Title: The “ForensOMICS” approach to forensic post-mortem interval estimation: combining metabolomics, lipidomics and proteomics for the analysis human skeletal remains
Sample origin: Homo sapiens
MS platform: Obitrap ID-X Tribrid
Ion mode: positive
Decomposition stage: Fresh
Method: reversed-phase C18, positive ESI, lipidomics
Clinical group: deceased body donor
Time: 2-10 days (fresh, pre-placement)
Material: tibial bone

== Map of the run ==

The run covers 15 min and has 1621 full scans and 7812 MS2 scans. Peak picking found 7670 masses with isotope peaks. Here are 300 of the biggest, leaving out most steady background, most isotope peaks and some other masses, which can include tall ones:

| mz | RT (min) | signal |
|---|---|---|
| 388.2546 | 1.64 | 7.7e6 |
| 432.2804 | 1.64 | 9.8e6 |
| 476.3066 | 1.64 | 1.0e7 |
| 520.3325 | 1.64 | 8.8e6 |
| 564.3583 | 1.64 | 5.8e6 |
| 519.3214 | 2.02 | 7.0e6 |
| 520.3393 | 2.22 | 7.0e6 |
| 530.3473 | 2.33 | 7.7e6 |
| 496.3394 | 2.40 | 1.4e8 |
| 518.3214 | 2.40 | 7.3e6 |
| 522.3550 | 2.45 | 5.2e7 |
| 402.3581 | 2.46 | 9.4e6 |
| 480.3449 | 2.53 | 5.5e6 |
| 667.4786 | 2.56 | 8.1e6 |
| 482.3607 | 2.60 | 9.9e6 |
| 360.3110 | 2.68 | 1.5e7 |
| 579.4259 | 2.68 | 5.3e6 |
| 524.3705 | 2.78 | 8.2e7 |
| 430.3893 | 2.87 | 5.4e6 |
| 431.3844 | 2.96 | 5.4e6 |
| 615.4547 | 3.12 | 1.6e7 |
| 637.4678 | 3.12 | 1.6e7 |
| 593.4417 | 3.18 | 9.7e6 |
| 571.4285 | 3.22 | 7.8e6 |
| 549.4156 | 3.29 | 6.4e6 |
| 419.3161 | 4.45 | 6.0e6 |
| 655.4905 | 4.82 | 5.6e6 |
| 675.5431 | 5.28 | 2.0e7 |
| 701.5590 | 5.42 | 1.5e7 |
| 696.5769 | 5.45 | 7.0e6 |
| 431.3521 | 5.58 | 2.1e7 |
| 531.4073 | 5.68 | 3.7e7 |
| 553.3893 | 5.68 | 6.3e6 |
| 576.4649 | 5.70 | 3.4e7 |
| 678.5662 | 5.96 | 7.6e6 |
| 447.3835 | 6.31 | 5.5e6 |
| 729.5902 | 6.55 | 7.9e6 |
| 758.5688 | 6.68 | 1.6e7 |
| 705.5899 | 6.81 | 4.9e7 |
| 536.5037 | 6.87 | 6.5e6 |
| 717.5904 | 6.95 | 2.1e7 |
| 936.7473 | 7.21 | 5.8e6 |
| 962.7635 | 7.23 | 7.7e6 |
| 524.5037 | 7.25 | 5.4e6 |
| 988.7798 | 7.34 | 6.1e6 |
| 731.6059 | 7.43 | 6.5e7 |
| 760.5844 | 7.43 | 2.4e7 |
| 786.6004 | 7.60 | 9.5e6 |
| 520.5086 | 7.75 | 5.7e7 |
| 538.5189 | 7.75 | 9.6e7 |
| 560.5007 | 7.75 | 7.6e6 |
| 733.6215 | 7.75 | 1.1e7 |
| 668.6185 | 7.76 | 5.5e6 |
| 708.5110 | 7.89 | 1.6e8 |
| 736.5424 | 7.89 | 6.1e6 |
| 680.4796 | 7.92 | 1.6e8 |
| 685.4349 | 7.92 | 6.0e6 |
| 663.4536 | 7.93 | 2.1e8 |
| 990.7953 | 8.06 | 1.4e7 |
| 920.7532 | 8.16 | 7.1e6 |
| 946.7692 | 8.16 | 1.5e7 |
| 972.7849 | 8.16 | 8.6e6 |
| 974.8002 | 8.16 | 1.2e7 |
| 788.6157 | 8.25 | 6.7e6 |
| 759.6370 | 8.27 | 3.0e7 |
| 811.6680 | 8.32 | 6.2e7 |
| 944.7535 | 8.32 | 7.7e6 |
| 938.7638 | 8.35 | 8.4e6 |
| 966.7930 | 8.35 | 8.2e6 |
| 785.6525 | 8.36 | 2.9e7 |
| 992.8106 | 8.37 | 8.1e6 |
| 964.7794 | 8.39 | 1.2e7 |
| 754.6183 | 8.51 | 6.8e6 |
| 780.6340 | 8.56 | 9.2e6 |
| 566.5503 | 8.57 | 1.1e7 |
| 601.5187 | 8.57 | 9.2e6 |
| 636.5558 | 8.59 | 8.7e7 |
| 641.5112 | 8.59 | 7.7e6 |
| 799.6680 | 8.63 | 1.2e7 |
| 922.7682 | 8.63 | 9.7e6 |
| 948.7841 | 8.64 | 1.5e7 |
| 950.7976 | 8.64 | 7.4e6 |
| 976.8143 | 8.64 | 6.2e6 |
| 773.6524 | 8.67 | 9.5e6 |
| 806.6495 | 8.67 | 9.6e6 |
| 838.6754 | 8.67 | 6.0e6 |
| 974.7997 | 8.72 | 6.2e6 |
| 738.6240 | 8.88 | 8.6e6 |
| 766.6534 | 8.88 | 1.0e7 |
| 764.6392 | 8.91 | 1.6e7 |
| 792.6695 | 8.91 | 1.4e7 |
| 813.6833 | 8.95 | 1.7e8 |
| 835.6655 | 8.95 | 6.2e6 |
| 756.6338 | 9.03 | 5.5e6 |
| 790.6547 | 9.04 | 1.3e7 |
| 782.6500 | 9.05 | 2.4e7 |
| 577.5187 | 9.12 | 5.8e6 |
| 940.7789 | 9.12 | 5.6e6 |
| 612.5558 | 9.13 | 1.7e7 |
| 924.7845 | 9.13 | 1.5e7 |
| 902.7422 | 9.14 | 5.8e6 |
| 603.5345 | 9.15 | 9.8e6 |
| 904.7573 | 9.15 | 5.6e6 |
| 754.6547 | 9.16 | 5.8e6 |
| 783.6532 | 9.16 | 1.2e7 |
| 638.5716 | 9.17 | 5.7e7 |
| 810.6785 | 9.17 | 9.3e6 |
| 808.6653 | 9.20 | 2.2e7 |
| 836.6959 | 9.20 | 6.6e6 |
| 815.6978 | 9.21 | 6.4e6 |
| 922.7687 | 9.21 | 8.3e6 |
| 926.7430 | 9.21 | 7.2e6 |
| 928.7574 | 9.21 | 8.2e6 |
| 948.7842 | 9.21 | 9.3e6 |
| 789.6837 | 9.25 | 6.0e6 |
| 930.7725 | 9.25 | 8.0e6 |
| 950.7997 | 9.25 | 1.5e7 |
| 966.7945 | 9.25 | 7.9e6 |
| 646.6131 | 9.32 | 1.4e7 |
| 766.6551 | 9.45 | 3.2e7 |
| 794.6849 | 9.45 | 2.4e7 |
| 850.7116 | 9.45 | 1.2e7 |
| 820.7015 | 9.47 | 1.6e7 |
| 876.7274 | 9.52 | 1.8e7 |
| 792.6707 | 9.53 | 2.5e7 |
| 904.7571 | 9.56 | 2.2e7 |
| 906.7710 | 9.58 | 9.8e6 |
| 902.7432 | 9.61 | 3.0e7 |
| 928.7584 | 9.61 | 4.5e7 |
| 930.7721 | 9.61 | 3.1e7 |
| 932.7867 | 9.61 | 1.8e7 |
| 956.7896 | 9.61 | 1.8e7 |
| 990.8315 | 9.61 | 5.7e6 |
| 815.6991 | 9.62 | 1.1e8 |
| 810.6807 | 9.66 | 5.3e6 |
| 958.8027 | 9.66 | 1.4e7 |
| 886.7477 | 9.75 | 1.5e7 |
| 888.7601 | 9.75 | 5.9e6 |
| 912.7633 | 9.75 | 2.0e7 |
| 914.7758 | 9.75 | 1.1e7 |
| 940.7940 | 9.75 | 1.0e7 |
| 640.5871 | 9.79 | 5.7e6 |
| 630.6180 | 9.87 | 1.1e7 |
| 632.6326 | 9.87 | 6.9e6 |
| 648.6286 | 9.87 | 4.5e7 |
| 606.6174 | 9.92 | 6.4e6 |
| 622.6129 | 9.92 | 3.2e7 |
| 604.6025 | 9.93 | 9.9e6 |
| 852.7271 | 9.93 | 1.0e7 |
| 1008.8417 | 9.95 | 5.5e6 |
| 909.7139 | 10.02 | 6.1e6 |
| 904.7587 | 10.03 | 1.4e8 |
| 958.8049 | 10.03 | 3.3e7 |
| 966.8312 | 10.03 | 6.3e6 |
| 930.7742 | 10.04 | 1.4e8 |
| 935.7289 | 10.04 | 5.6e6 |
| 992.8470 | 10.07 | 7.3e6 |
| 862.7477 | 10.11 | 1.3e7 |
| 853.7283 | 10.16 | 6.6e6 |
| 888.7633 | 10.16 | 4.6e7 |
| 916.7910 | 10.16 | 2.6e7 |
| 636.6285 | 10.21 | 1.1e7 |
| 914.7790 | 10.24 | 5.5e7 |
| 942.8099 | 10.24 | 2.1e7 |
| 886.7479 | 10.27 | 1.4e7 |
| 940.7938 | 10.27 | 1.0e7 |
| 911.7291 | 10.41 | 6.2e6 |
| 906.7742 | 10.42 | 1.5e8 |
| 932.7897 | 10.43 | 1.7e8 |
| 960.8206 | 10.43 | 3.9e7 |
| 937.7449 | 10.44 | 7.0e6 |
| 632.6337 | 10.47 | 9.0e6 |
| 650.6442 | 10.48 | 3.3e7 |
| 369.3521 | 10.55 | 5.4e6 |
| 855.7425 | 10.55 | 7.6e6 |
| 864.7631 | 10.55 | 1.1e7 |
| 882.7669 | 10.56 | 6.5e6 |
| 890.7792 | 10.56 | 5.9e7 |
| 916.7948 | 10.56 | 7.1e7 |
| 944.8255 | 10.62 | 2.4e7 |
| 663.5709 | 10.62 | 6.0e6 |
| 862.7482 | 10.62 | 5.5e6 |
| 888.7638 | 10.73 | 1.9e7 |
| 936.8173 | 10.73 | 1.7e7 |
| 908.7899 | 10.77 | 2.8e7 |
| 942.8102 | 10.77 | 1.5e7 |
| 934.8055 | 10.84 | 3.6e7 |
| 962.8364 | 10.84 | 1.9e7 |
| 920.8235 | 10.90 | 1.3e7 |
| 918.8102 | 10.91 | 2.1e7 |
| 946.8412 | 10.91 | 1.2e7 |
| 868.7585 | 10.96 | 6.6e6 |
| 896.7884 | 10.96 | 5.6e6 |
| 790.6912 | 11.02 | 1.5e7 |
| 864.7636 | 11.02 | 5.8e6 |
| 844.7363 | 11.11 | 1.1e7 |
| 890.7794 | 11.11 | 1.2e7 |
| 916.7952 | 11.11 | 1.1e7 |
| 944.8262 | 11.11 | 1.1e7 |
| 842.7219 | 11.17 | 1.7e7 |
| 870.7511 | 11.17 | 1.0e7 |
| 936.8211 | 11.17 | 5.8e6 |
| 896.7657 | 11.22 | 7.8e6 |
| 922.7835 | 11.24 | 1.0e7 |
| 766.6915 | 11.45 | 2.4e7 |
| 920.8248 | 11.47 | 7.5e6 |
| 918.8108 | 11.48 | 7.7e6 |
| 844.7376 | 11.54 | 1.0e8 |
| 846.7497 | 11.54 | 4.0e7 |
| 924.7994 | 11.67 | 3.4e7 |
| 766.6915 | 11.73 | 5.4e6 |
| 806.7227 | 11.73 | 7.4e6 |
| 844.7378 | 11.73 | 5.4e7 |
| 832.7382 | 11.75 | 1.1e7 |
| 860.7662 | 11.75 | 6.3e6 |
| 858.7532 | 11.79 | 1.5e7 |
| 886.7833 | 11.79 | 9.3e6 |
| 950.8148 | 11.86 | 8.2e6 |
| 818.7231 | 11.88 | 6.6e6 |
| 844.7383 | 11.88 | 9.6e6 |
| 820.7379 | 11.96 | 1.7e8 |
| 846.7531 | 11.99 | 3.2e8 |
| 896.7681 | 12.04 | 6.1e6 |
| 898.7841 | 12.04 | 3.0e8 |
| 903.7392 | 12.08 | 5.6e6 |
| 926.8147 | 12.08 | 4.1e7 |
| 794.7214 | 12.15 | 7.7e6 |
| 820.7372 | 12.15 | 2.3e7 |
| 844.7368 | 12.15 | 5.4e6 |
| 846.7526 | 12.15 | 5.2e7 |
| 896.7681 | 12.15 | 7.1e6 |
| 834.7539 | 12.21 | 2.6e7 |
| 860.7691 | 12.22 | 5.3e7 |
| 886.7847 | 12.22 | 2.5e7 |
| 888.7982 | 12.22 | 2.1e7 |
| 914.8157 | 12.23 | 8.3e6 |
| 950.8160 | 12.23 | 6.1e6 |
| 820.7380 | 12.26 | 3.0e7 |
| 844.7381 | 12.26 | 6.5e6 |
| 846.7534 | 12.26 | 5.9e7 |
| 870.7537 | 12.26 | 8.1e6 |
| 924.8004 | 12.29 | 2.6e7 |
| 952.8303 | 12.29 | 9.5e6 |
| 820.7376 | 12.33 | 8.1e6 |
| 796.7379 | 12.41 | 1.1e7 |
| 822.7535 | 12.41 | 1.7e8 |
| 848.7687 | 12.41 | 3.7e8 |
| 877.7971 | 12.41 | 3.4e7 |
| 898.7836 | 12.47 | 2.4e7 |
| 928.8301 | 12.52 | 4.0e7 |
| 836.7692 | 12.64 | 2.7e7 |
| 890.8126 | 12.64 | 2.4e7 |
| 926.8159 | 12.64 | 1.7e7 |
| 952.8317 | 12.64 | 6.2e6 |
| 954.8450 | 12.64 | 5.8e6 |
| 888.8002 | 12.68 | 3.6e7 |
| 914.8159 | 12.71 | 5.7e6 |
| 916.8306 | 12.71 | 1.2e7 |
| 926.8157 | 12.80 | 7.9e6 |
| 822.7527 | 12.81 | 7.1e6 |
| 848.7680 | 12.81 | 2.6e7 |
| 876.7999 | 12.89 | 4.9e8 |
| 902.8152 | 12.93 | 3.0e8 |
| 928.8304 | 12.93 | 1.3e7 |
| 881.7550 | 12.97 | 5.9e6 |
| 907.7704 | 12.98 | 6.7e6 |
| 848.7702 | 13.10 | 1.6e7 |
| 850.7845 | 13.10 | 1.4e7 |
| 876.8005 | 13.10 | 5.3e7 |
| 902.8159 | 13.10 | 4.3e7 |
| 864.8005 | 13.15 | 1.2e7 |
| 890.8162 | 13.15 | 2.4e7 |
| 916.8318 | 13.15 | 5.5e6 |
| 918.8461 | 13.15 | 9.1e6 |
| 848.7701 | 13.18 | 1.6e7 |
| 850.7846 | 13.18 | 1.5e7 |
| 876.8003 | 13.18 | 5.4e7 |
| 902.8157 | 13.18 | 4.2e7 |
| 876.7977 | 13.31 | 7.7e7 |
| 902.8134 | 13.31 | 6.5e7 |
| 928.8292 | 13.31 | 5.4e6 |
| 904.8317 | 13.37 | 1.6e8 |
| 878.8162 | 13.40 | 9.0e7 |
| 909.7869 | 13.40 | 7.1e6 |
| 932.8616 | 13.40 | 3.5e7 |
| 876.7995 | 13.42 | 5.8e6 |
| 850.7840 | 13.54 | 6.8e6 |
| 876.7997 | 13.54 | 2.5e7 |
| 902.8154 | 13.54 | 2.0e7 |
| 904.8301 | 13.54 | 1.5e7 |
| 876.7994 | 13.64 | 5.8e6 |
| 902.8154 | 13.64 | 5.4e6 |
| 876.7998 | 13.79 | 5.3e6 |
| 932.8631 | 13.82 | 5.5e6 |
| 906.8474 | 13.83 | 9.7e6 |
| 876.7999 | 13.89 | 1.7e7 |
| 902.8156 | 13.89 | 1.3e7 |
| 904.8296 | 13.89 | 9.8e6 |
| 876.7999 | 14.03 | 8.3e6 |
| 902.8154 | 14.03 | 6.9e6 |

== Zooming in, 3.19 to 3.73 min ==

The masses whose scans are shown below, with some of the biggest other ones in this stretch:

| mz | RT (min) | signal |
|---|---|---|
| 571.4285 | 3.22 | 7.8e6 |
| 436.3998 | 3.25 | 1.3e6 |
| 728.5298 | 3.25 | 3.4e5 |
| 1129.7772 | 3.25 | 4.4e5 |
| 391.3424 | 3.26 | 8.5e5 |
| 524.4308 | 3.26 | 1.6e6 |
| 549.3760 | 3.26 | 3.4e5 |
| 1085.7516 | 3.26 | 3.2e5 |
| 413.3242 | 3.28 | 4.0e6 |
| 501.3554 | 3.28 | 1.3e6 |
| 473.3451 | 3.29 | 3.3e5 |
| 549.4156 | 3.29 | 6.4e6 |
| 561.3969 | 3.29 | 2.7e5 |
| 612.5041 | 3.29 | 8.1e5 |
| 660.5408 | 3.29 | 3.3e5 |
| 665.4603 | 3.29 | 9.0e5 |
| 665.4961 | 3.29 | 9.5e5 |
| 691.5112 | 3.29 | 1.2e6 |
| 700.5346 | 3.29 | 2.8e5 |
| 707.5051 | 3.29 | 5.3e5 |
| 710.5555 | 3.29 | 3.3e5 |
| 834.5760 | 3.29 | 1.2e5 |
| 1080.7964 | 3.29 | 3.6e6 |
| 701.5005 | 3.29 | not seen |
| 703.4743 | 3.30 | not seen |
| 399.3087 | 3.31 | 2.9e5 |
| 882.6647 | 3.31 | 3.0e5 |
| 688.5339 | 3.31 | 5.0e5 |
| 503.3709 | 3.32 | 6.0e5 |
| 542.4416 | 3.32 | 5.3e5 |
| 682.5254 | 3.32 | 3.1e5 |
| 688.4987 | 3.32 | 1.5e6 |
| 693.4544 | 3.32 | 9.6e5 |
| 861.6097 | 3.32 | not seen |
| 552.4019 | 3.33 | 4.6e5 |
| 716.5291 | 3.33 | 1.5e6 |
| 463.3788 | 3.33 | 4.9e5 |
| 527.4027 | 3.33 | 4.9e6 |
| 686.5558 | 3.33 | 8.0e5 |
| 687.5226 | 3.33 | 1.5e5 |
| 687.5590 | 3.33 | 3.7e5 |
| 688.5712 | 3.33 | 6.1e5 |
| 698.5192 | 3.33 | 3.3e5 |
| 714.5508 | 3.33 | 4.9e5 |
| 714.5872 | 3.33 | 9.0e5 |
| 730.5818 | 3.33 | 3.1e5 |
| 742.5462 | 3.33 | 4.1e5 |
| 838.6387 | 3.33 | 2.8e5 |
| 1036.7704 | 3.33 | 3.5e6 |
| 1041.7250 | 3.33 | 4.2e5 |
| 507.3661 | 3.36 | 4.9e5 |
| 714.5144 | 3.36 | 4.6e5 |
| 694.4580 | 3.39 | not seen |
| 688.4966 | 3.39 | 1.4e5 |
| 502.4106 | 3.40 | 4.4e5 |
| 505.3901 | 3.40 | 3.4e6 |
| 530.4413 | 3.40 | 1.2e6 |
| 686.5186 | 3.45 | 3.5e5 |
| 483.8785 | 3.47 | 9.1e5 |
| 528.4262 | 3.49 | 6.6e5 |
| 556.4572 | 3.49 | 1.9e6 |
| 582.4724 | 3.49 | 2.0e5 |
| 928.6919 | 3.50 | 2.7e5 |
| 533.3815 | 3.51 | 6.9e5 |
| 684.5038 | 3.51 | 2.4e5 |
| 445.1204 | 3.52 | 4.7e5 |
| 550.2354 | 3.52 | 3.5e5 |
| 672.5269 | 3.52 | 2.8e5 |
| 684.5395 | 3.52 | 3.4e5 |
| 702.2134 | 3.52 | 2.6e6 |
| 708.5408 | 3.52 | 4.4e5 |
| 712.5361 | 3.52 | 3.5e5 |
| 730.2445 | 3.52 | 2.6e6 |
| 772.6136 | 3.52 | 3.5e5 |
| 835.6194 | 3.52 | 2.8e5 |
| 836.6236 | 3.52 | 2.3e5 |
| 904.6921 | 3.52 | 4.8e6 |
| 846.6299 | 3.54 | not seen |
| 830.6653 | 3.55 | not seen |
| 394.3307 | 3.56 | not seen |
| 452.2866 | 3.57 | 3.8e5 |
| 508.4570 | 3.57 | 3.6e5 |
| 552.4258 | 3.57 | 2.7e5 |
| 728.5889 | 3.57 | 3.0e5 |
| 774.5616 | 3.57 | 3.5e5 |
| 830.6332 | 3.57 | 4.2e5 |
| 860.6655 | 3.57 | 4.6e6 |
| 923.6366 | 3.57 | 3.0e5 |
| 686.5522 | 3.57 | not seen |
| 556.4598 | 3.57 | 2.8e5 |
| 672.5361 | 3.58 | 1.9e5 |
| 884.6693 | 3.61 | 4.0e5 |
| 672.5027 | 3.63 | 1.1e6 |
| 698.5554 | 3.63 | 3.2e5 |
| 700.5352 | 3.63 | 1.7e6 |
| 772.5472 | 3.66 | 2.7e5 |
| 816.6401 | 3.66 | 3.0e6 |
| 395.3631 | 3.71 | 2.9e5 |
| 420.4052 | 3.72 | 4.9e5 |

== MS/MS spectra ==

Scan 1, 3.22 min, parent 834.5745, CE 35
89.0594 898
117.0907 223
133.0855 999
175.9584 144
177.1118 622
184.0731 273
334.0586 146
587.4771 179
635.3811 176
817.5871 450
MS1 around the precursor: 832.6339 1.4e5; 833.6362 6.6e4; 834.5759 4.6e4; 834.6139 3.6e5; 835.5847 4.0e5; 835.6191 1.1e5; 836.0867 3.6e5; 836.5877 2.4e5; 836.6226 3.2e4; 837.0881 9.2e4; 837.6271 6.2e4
By mass alone: 133.0855 C6H13O3+, 117.0907 C6H13O2+, 89.0594 C4H9O2+. The spectrum may be mixed.

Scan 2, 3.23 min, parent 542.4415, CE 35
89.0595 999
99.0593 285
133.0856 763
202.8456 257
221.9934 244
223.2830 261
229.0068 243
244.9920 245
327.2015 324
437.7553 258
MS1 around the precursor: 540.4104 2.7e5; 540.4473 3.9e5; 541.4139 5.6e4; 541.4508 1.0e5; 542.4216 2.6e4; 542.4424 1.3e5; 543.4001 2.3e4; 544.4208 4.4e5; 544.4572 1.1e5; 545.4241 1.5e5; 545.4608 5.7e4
By mass alone: 133.0856 C6H13O3+, 89.0595 C4H9O2+.

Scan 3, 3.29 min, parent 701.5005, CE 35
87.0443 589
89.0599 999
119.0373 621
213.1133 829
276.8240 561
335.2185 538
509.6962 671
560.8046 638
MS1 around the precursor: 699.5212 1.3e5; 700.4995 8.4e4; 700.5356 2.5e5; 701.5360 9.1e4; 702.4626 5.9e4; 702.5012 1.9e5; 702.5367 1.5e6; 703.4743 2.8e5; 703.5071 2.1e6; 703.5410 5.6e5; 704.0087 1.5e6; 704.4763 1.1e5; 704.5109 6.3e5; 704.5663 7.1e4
Best ion formula, uncertain: C35H73O13+. This scan alone may not settle the call.

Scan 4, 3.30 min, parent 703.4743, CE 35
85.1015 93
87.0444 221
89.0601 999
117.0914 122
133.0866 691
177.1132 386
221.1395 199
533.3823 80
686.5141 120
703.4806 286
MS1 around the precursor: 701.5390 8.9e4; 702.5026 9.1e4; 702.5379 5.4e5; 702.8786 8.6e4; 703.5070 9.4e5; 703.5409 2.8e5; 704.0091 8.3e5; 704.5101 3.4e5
By mass alone: 87.0444 C4H7O2+, 85.1015 C6H13+.

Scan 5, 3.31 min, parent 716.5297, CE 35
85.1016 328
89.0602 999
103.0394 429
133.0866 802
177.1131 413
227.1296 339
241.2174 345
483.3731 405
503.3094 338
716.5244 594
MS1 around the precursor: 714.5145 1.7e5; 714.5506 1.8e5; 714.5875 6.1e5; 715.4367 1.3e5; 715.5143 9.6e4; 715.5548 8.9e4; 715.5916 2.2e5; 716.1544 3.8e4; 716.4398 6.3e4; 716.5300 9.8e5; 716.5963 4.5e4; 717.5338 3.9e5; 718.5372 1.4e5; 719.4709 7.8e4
By mass alone: 85.1016 C6H13+.

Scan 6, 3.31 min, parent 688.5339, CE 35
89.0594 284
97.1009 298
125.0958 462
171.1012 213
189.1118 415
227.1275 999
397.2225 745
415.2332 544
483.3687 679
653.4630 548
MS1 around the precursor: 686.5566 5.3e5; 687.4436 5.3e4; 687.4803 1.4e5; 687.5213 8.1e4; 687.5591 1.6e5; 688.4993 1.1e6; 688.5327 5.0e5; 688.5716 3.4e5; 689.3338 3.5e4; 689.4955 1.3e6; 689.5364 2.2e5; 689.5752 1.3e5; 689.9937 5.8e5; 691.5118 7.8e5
Best ion formula, uncertain: C38H74NO9+. Confidence 0.65. The spectrum may be mixed.
Peak formulas, by exact mass:
97.1009 C7H13+
125.0958 C8H13O+
171.1012 C9H15O3+
189.1118 C9H17O4+
227.1275 C12H19O4+
483.3687 C28H51O6+

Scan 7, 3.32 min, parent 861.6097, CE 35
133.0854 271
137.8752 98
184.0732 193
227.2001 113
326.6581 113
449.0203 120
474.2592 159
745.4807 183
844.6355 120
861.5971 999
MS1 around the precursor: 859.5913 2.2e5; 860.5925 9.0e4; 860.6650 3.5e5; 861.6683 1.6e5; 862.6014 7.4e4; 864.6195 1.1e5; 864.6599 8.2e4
Best ion formula, uncertain: C49H86N2O8P+.
Peak formulas, by exact mass:
184.0732 C5H15NO4P+
227.2001 C14H27O2+
474.2592 C23H41NO7P+
745.4807 C43H70O8P+

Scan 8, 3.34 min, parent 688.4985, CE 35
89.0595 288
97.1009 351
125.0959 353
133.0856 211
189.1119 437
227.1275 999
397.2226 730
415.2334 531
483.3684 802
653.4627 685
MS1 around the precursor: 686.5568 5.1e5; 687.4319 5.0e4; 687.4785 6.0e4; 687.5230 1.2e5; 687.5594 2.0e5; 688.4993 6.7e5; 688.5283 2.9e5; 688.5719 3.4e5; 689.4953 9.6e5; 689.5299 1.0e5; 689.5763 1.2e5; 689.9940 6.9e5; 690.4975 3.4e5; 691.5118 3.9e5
By mass alone: 133.0856 C6H13O3+, 125.0959 C8H13O+, 97.1009 C7H13+, 89.0595 C4H9O2+.

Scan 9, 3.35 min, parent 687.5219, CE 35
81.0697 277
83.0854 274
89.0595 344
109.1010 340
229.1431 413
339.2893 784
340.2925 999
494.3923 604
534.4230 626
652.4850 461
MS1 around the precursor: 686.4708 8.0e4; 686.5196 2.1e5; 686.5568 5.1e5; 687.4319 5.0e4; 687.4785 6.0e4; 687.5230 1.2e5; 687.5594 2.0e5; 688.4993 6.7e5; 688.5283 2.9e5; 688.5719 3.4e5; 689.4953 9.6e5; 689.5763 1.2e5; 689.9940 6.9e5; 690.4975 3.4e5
Precursor loses H2O + NH3 to 652.4850. By mass alone: 109.1010 C8H13+, 89.0595 C4H9O2+, 83.0854 C6H11+, 81.0697 C6H9+. The spectrum may be mixed.

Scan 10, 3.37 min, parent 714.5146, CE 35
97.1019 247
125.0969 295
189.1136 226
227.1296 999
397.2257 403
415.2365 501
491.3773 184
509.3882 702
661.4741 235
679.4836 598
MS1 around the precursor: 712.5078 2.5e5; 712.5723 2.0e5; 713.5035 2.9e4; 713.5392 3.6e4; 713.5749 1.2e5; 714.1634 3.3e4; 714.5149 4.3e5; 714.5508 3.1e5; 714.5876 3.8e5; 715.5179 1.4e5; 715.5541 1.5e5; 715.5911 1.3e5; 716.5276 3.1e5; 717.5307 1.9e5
Best ion formula, uncertain: C39H72NO10+. The spectrum may be mixed.

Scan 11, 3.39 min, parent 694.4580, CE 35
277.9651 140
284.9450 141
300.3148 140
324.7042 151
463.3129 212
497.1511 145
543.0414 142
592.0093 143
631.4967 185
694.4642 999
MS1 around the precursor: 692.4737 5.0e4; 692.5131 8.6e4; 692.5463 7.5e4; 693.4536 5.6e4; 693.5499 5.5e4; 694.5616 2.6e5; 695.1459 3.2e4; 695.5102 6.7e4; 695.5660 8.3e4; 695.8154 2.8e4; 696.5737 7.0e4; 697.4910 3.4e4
Best ion formula, uncertain: C37H66NaO10+. The selected precursor is its M+1 isotope peak.

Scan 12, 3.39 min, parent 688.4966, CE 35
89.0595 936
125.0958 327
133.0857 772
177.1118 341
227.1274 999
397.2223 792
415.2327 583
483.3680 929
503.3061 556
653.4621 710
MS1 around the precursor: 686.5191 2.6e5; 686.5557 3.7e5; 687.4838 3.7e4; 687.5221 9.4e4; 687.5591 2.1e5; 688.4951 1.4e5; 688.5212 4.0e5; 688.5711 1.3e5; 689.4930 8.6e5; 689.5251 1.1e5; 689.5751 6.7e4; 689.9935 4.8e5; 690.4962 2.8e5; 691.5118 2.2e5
Ion formula C37H70NO10+; adduct and structure open. Confidence 0.99. Class: Glycerolipids.
Peak formulas, by exact mass:
125.0958 C8H13O+
227.1274 C12H19O4+
415.2327 C21H35O8+
483.3680 C28H51O6+
503.3061 C25H45NO9+•
653.4621 C37H65O9+ loss of H2O + NH3

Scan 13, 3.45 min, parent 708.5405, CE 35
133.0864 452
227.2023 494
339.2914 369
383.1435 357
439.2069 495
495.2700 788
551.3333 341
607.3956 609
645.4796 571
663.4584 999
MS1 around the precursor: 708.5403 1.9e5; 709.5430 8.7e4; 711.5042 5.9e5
Best ion formula, uncertain: C39H75NNaO8+. Another ion of the same compound would help confirm this.

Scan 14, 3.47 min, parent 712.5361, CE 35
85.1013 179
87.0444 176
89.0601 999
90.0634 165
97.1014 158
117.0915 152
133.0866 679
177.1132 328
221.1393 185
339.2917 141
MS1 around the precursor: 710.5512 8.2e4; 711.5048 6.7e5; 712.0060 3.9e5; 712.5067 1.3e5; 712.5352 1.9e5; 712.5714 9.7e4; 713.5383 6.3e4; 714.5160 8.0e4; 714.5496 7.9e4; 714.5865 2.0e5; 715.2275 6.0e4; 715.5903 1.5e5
Best ion formula, uncertain: C40H74NO9+. This scan alone may not settle the call. Confidence 0.70. The spectrum may be mixed.
Peak formulas, by exact mass:
85.1013 C6H13+
87.0444 C4H7O2+
97.1014 C7H13+
117.0915 C6H13O2+
339.2917 C24H37N+•

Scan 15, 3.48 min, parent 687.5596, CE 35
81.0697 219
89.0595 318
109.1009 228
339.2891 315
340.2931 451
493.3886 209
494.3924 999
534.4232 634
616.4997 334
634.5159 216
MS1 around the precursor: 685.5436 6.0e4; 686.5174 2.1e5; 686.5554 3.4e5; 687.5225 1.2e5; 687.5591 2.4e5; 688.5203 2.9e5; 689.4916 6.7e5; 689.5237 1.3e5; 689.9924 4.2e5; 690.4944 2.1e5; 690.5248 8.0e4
Best ion formula, uncertain: C39H76NO8+. The selected precursor is its M+1 isotope peak.

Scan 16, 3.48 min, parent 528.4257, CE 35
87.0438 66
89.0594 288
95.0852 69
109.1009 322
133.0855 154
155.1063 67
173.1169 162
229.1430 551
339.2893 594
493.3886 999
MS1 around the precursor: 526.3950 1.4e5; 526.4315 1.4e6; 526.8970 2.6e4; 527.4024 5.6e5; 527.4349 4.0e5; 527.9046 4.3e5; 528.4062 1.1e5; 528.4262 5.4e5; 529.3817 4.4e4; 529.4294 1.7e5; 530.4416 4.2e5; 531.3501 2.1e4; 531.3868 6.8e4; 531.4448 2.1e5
Likely formula C30H54O6 ([M+NH4]+, ion C30H58NO6+). Confidence 0.96. Class: Glycerolipids.
Peak formulas, by exact mass:
87.0438 C4H7O2+
95.0852 C7H11+
109.1009 C8H13+
155.1063 C9H15O2+
173.1169 C9H17O3+
229.1430 C12H21O4+
339.2893 C21H39O3+
493.3886 C30H53O5+ loss of H2O + NH3

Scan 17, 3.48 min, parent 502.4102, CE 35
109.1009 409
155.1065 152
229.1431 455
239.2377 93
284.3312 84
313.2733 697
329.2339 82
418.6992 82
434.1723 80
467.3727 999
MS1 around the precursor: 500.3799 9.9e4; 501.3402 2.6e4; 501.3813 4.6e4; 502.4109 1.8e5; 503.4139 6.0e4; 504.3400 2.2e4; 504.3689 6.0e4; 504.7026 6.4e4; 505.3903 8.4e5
Best ion formula, uncertain: C28H56NO6+.
Peak formulas, by exact mass:
109.1009 C8H13+
155.1065 C9H15O2+
229.1431 C12H21O4+
284.3312 C19H42N+
313.2733 C19H37O3+
467.3727 C28H51O5+ loss of H2O + NH3

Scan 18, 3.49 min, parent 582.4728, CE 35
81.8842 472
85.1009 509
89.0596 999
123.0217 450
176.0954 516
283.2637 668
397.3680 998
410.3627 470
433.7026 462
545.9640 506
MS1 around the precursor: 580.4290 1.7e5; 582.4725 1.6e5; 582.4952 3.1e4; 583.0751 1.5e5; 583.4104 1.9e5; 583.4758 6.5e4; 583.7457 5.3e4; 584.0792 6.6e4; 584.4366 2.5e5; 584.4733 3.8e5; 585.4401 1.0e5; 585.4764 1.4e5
Best ion formula, uncertain: C34H64NO6+. This scan alone may not settle the call. The spectrum may be mixed.

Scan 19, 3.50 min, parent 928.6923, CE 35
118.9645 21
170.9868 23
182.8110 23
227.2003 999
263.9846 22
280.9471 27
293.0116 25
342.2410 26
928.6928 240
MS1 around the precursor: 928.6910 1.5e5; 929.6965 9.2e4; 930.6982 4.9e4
Best ion formula, uncertain: C48H98NO15+. This scan alone may not settle the call. Confidence 0.69.
Structure candidates for C48H94O15 [M+NH4]+, most likely first:
CCCCCCCCCCCC(=O)OCCOCCOCCOCCOCCOCCOCCOCCOCCOCCOCCOCCOC(=O)CCCCCCCCCCC: 26%
not listed: 74%
Peak formulas, by exact mass:
227.2003 C14H27O2+
928.6928 C48H98NO15+ precursor

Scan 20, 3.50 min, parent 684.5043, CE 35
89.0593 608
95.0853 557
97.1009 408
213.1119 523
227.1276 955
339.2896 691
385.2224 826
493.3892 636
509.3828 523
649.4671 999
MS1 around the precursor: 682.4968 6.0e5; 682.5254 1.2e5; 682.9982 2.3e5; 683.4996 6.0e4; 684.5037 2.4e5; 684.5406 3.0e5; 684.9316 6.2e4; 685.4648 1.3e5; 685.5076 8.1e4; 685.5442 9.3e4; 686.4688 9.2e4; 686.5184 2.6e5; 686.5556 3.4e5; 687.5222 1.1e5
Precursor loses H2O + NH3 to 649.4671. Ranked ion formulas (unconfirmed): C38H70NO9+, score 0.86. If C38H70NO9+: peaks explained: 649.4671 C38H65O8+, 509.3828 C30H53O6+, 493.3892 C30H53O5+, 385.2224 C20H33O7+, 339.2896 C21H39O3+, 227.1276 C12H19O4+, 213.1119 C11H17O4+, 97.1009 C7H13+, 95.0853 C7H11+. The spectrum may be mixed.

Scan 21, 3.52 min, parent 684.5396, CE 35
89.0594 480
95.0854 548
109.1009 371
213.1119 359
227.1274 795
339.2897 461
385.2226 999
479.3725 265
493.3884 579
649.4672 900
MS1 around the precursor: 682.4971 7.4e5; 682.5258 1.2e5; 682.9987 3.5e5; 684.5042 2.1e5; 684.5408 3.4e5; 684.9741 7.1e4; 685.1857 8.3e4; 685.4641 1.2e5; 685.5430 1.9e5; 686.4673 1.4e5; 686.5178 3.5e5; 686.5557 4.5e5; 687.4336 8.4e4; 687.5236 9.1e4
By mass alone: 109.1009 C8H13+, 95.0854 C7H11+, 89.0594 C4H9O2+. The spectrum may be mixed.

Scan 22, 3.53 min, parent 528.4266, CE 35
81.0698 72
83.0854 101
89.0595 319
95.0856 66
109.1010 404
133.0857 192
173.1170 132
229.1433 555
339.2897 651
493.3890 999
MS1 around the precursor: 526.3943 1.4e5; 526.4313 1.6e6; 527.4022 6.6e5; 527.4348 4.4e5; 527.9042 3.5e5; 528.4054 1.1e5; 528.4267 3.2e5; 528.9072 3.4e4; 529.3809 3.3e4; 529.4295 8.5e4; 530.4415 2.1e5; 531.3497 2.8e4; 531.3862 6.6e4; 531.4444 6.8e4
Likely formula C30H54O6 ([M+NH4]+, ion C30H58NO6+). Confidence 0.96. Class: Glycerolipids.
Peak formulas, by exact mass:
81.0698 C6H9+
83.0854 C6H11+
95.0856 C7H11+
109.1010 C8H13+
173.1170 C9H17O3+
229.1433 C12H21O4+
339.2897 C21H39O3+
493.3890 C30H53O5+ loss of H2O + NH3

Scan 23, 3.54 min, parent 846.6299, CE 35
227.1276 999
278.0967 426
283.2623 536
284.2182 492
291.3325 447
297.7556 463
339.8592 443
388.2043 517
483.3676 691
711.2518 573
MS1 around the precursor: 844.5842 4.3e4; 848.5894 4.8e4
Not annotated.

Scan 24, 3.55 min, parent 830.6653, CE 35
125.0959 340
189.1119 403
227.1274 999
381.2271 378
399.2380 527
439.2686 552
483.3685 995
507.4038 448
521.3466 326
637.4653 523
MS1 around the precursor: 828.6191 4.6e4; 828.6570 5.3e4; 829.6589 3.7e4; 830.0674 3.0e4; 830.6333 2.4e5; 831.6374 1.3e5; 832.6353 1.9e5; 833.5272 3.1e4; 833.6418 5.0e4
By mass alone: 125.0959 C8H13O+.

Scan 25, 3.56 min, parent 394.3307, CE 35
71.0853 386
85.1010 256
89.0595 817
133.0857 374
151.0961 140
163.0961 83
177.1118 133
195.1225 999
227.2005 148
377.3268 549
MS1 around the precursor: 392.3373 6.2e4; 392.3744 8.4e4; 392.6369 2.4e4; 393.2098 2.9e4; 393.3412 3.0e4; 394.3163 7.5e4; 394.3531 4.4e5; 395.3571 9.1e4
Best ion formula, uncertain: C24H44NO3+. This scan alone may not settle the call. Confidence 0.67.
Peak formulas, by exact mass:
71.0853 C5H11+
85.1010 C6H13+
227.2005 C14H27O2+
377.3268 C24H43NO2+•

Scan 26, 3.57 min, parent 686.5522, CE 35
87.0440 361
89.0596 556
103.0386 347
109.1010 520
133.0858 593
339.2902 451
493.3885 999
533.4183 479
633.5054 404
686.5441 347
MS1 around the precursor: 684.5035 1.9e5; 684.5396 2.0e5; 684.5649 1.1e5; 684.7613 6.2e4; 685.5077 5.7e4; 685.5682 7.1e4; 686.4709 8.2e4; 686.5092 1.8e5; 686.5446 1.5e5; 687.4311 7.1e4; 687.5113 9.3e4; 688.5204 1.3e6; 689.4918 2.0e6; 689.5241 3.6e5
By mass alone: 133.0858 C6H13O3+, 109.1010 C8H13+, 103.0386 C4H7O3+, 89.0596 C4H9O2+, 87.0440 C4H7O2+.

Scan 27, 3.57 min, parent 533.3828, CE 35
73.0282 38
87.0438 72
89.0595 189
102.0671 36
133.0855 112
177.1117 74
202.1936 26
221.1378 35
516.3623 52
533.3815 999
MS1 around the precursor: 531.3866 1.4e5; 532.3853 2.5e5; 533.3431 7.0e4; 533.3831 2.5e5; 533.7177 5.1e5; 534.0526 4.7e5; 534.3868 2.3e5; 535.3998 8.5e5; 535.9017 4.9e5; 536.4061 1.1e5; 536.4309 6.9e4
By mass alone: 133.0855 C6H13O3+, 89.0595 C4H9O2+, 87.0438 C4H7O2+, 73.0282 C3H5O2+. The spectrum may be mixed.

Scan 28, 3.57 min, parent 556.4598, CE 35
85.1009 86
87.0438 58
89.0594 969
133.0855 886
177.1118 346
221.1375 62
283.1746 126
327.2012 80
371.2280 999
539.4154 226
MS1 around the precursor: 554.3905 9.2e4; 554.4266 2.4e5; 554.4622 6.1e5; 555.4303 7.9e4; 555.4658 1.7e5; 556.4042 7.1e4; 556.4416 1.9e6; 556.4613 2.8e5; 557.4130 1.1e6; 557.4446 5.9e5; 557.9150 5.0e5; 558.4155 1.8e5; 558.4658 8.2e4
By mass alone: 133.0855 C6H13O3+, 89.0594 C4H9O2+, 87.0438 C4H7O2+, 85.1009 C6H13+. The spectrum may be mixed.

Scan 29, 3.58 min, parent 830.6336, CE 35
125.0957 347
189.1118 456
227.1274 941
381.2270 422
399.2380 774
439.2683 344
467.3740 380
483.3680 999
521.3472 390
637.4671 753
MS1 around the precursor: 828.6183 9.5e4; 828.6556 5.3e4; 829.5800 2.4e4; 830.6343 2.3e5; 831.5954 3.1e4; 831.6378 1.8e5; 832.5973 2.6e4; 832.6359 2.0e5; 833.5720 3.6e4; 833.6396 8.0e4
Best ion formula, uncertain: C46H88NO11+.
Peak formulas, by exact mass:
125.0957 C8H13O+
189.1118 C9H17O4+
227.1274 C12H19O4+
381.2270 C21H33O6+
399.2380 C21H35O7+
439.2683 C24H39O7+
483.3680 C28H51O6+

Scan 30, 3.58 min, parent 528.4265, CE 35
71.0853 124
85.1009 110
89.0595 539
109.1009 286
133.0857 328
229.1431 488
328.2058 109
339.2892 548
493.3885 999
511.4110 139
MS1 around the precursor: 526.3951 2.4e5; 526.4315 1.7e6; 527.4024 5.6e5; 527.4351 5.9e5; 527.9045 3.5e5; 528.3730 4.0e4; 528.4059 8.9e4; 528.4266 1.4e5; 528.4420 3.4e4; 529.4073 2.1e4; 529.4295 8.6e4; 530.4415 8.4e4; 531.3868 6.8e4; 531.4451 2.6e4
Best ion formula, uncertain: C30H58NO6+. The spectrum may be mixed.
Peak formulas, by exact mass:
71.0853 C5H11+
85.1009 C6H13+
109.1009 C8H13+
229.1431 C12H21O4+
339.2892 C21H39O3+
493.3885 C30H53O5+ loss of H2O + NH3

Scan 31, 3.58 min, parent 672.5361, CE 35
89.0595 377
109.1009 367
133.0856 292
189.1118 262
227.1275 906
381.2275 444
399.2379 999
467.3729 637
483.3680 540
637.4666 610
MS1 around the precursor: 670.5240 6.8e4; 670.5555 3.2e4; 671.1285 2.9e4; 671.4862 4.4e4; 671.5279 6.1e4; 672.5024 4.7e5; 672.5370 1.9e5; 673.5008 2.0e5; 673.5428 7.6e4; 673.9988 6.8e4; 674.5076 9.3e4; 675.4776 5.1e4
By mass alone: 133.0856 C6H13O3+, 109.1009 C8H13+, 89.0595 C4H9O2+. The spectrum may be mixed.

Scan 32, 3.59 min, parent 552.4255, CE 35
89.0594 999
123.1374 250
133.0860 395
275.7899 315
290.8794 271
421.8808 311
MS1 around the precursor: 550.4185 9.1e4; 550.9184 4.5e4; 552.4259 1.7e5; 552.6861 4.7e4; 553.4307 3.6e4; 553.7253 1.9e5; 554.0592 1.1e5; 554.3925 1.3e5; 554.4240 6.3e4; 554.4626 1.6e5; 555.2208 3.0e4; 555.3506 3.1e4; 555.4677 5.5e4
Best ion formula, uncertain: C32H58NO6+. Confidence 0.50.

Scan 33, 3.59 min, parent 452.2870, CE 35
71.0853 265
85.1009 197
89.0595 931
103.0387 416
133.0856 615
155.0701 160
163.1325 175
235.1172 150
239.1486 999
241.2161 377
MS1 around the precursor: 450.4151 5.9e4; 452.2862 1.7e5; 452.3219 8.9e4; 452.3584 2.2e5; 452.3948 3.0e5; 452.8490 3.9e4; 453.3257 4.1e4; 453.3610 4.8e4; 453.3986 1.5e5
By mass alone: 163.1325 C8H19O3+, 155.0701 C8H11O3+, 133.0856 C6H13O3+, 103.0387 C4H7O3+, 89.0595 C4H9O2+, 85.1009 C6H13+, 71.0853 C5H11+. The spectrum may be mixed.

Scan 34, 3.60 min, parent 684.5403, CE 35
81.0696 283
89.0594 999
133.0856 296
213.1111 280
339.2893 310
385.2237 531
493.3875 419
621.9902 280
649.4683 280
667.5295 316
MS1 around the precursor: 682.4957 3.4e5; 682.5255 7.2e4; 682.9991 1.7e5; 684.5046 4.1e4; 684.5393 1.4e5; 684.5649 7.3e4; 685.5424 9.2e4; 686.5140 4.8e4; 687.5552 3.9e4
Best ion formula, uncertain: C39H74NO8+. Confidence 0.59.
Structure candidates for C39H70O8 [M+NH4]+, most likely first:
Plagioneurin a, CCCCCCCCCCCCC(O)C1CCC(C(O)CC(CCCCC(O)CCCCCCCC2=CC(C)OC2=O)OC(C)=O)O1: 7%
C=C1C(CC)OC(=O)C(C)C(OC2CC(C)(C)C(C)C(C)O2)C(C)C(OC2OC(C)CC(C)C2C)C(C)(C)CC(C)C(O)C(C)C1O: 6%
Uvaribonin, CCCCCCCCCCCCC(O)C1CCC(C(CC(O)CCCCCCCCCC(O)CCC2=CC(C)OC2=O)OC(C)=O)O1: 6%
not listed: 81%
Peak formulas, by exact mass:
81.0696 C6H9+
213.1111 C11H17O4+
339.2893 C21H39O3+
493.3875 C30H53O5+

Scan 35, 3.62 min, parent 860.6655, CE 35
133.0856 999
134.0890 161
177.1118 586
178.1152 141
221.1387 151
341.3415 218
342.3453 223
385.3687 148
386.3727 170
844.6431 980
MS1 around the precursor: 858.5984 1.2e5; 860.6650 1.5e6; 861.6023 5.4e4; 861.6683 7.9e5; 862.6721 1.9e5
Tentatively CCCCCCCCCCCCCCCCCCOCCOCCOCCOCCOCCOCCOCCOCCOCCOCCOCCOCCOCCO or a related isomer (C44H90O14, [M+NH4]+). Confidence 0.55.
Peak formulas, by exact mass:
133.0856 C6H13O3+
177.1118 C8H17O4+
221.1387 C10H21O5+
341.3415 C22H45O2+
385.3687 C27H47N+•

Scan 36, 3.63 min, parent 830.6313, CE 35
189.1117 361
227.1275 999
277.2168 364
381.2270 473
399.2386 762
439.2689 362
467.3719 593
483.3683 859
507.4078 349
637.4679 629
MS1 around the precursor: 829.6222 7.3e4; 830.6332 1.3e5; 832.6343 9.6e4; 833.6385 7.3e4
Best ion formula, uncertain: C46H88NO11+. Confidence 0.66.
Peak formulas, by exact mass:
189.1117 C9H17O4+
227.1275 C12H19O4+
381.2270 C21H33O6+
399.2386 C24H33NO4+•
439.2689 C24H39O7+
467.3719 C28H51O5+
483.3683 C28H51O6+

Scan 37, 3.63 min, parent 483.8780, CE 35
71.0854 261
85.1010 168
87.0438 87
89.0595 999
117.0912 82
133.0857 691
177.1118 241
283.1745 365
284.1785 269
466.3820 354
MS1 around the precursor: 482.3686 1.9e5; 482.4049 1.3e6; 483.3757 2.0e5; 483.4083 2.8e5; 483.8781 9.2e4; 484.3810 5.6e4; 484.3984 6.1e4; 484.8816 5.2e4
By mass alone: 133.0857 C6H13O3+, 117.0912 C6H13O2+, 89.0595 C4H9O2+, 87.0438 C4H7O2+, 85.1010 C6H13+, 71.0854 C5H11+. The spectrum may be mixed.

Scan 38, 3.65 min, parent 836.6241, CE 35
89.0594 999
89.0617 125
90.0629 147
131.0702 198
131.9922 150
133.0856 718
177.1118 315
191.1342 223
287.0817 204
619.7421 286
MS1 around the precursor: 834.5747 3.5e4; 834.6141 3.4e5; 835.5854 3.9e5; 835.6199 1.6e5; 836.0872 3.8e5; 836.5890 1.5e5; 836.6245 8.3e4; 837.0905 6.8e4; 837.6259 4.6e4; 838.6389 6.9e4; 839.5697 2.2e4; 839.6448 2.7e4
By mass alone: 133.0856 C6H13O3+, 131.0702 C6H11O3+, 89.0594 C4H9O2+. The spectrum may be mixed.

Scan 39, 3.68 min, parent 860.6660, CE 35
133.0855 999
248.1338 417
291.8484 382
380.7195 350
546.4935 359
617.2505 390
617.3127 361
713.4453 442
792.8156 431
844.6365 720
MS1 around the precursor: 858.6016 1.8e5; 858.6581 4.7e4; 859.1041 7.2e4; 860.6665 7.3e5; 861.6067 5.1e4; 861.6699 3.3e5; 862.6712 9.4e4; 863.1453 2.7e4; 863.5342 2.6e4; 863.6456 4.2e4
Best ion formula, uncertain: C44H94NO14+. This scan alone may not settle the call. Some main peaks are unassigned, so the spectrum may be mixed.

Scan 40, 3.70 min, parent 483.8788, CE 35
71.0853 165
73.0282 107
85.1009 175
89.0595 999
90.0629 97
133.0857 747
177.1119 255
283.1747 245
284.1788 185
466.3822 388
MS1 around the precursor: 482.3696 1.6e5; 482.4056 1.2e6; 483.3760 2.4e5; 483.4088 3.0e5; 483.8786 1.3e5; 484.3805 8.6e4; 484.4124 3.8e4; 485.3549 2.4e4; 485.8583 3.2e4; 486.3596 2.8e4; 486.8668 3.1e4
By mass alone: 133.0857 C6H13O3+, 89.0595 C4H9O2+, 85.1009 C6H13+, 73.0282 C3H5O2+, 71.0853 C5H11+. The spectrum may be mixed.

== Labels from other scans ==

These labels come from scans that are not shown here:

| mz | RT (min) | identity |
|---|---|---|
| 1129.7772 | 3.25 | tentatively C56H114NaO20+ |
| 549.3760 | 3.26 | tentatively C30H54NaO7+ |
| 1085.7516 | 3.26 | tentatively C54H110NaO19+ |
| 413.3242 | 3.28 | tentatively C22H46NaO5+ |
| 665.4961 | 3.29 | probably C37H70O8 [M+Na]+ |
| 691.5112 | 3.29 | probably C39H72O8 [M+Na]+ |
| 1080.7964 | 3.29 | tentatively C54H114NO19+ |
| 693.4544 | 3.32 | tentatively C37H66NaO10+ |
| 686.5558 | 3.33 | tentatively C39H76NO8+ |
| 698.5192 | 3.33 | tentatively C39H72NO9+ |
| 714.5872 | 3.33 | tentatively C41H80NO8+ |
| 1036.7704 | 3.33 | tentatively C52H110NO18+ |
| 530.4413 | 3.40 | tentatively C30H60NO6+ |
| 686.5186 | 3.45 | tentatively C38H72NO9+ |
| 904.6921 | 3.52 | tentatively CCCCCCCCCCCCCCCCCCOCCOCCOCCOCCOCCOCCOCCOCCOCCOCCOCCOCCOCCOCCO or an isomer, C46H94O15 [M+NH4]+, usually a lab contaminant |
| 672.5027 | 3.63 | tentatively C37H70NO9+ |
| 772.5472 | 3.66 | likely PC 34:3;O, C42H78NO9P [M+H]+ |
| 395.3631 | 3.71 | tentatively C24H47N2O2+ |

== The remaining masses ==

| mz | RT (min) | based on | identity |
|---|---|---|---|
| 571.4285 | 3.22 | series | likely a PEG-type polymer or detergent, in a series with steps of C2H4O |
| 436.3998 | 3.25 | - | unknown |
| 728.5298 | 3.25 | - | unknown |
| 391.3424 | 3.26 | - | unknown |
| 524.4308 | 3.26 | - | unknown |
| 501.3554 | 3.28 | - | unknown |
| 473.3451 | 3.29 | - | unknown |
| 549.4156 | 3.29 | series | likely a PEG-type polymer or detergent, in a series with steps of C2H4O |
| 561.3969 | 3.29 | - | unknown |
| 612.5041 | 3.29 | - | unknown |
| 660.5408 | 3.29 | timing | probably [M+NH4]+ of the molecule that gives 665.4961 (C37H70O8) |
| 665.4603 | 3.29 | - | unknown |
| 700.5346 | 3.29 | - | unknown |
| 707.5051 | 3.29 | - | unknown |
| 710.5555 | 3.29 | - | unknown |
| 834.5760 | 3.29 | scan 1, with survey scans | probably an isotope peak of 833.5740 |
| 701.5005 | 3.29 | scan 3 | tentatively C35H73O13+ (not in the survey scan, so doubtful) |
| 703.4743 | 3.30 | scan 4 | unknown |
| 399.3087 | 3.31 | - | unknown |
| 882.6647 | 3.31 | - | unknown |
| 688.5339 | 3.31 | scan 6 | tentatively C38H74NO9+ (the spectrum may be mixed) |
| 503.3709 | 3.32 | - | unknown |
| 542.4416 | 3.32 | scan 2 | unknown |
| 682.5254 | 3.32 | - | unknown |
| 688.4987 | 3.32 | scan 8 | unknown |
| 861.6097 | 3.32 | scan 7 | tentatively C49H86N2O8P+ (not in the survey scan, so doubtful) |
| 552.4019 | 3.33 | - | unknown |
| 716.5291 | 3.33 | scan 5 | unknown |
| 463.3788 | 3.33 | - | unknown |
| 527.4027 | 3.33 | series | likely a PEG-type polymer or detergent, in a series with steps of C2H4O |
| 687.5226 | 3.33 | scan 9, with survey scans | probably an isotope peak of 686.5186 |
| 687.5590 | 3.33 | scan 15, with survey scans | probably an isotope peak of 686.5558 |
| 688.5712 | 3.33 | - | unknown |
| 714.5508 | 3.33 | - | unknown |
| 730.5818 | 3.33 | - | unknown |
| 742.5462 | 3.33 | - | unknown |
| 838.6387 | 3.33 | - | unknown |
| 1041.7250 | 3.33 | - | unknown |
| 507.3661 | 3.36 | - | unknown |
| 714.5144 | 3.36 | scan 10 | tentatively C39H72NO10+ (the spectrum may be mixed) |
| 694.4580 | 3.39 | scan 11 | perhaps an isotope peak of C37H66NaO10+ (not in the survey scan, so doubtful) |
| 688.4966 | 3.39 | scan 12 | C37H70NO10+ |
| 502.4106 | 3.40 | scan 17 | tentatively C28H56NO6+ |
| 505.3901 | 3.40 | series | likely a PEG-type polymer or detergent, in a series with steps of C2H4O |
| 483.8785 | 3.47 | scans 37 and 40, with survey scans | probably an isotope peak of 483.3768 |
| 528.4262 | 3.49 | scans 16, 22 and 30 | probably C30H54O6 [M+NH4]+ |
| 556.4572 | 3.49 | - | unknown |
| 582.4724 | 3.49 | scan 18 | tentatively C34H64NO6+ (the spectrum may be mixed) |
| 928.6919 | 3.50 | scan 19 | tentatively C48H98NO15+ |
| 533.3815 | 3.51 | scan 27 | unknown |
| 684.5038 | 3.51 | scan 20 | unknown |
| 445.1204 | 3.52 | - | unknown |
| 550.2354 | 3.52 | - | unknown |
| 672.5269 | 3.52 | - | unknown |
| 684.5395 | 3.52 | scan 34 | tentatively C39H74NO8+ |
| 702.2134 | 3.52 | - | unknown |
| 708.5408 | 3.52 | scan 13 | tentatively C39H75NNaO8+ |
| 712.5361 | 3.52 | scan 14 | tentatively C40H74NO9+ (the spectrum may be mixed) |
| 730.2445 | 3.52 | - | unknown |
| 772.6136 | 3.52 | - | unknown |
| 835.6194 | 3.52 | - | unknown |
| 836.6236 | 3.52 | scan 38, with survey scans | probably an isotope peak of 835.6194 |
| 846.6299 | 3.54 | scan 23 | unknown |
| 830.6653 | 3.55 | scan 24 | unknown |
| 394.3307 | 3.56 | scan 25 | tentatively C24H44NO3+ (not in the survey scan, so doubtful) |
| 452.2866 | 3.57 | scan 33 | unknown |
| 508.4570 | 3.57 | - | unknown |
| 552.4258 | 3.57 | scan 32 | tentatively C32H58NO6+ |
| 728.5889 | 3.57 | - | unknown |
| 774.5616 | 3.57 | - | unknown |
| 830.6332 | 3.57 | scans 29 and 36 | tentatively C46H88NO11+ |
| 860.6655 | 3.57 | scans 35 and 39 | tentatively CCCCCCCCCCCCCCCCCCOCCOCCOCCOCCOCCOCCOCCOCCOCCOCCOCCOCCOCCO or an isomer, C44H90O14 [M+NH4]+, usually a lab contaminant |
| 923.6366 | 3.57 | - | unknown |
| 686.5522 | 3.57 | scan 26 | unknown |
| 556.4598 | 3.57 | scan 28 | unknown |
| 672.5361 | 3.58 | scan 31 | unknown |
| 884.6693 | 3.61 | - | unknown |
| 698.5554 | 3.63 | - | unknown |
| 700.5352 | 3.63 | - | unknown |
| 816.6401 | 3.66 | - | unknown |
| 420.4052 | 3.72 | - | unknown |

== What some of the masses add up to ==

- At 3.29 min, 2 masses probably come from one molecule, C37H70O8: 665.4961 [M+Na]+ and 660.5408 [M+NH4]+.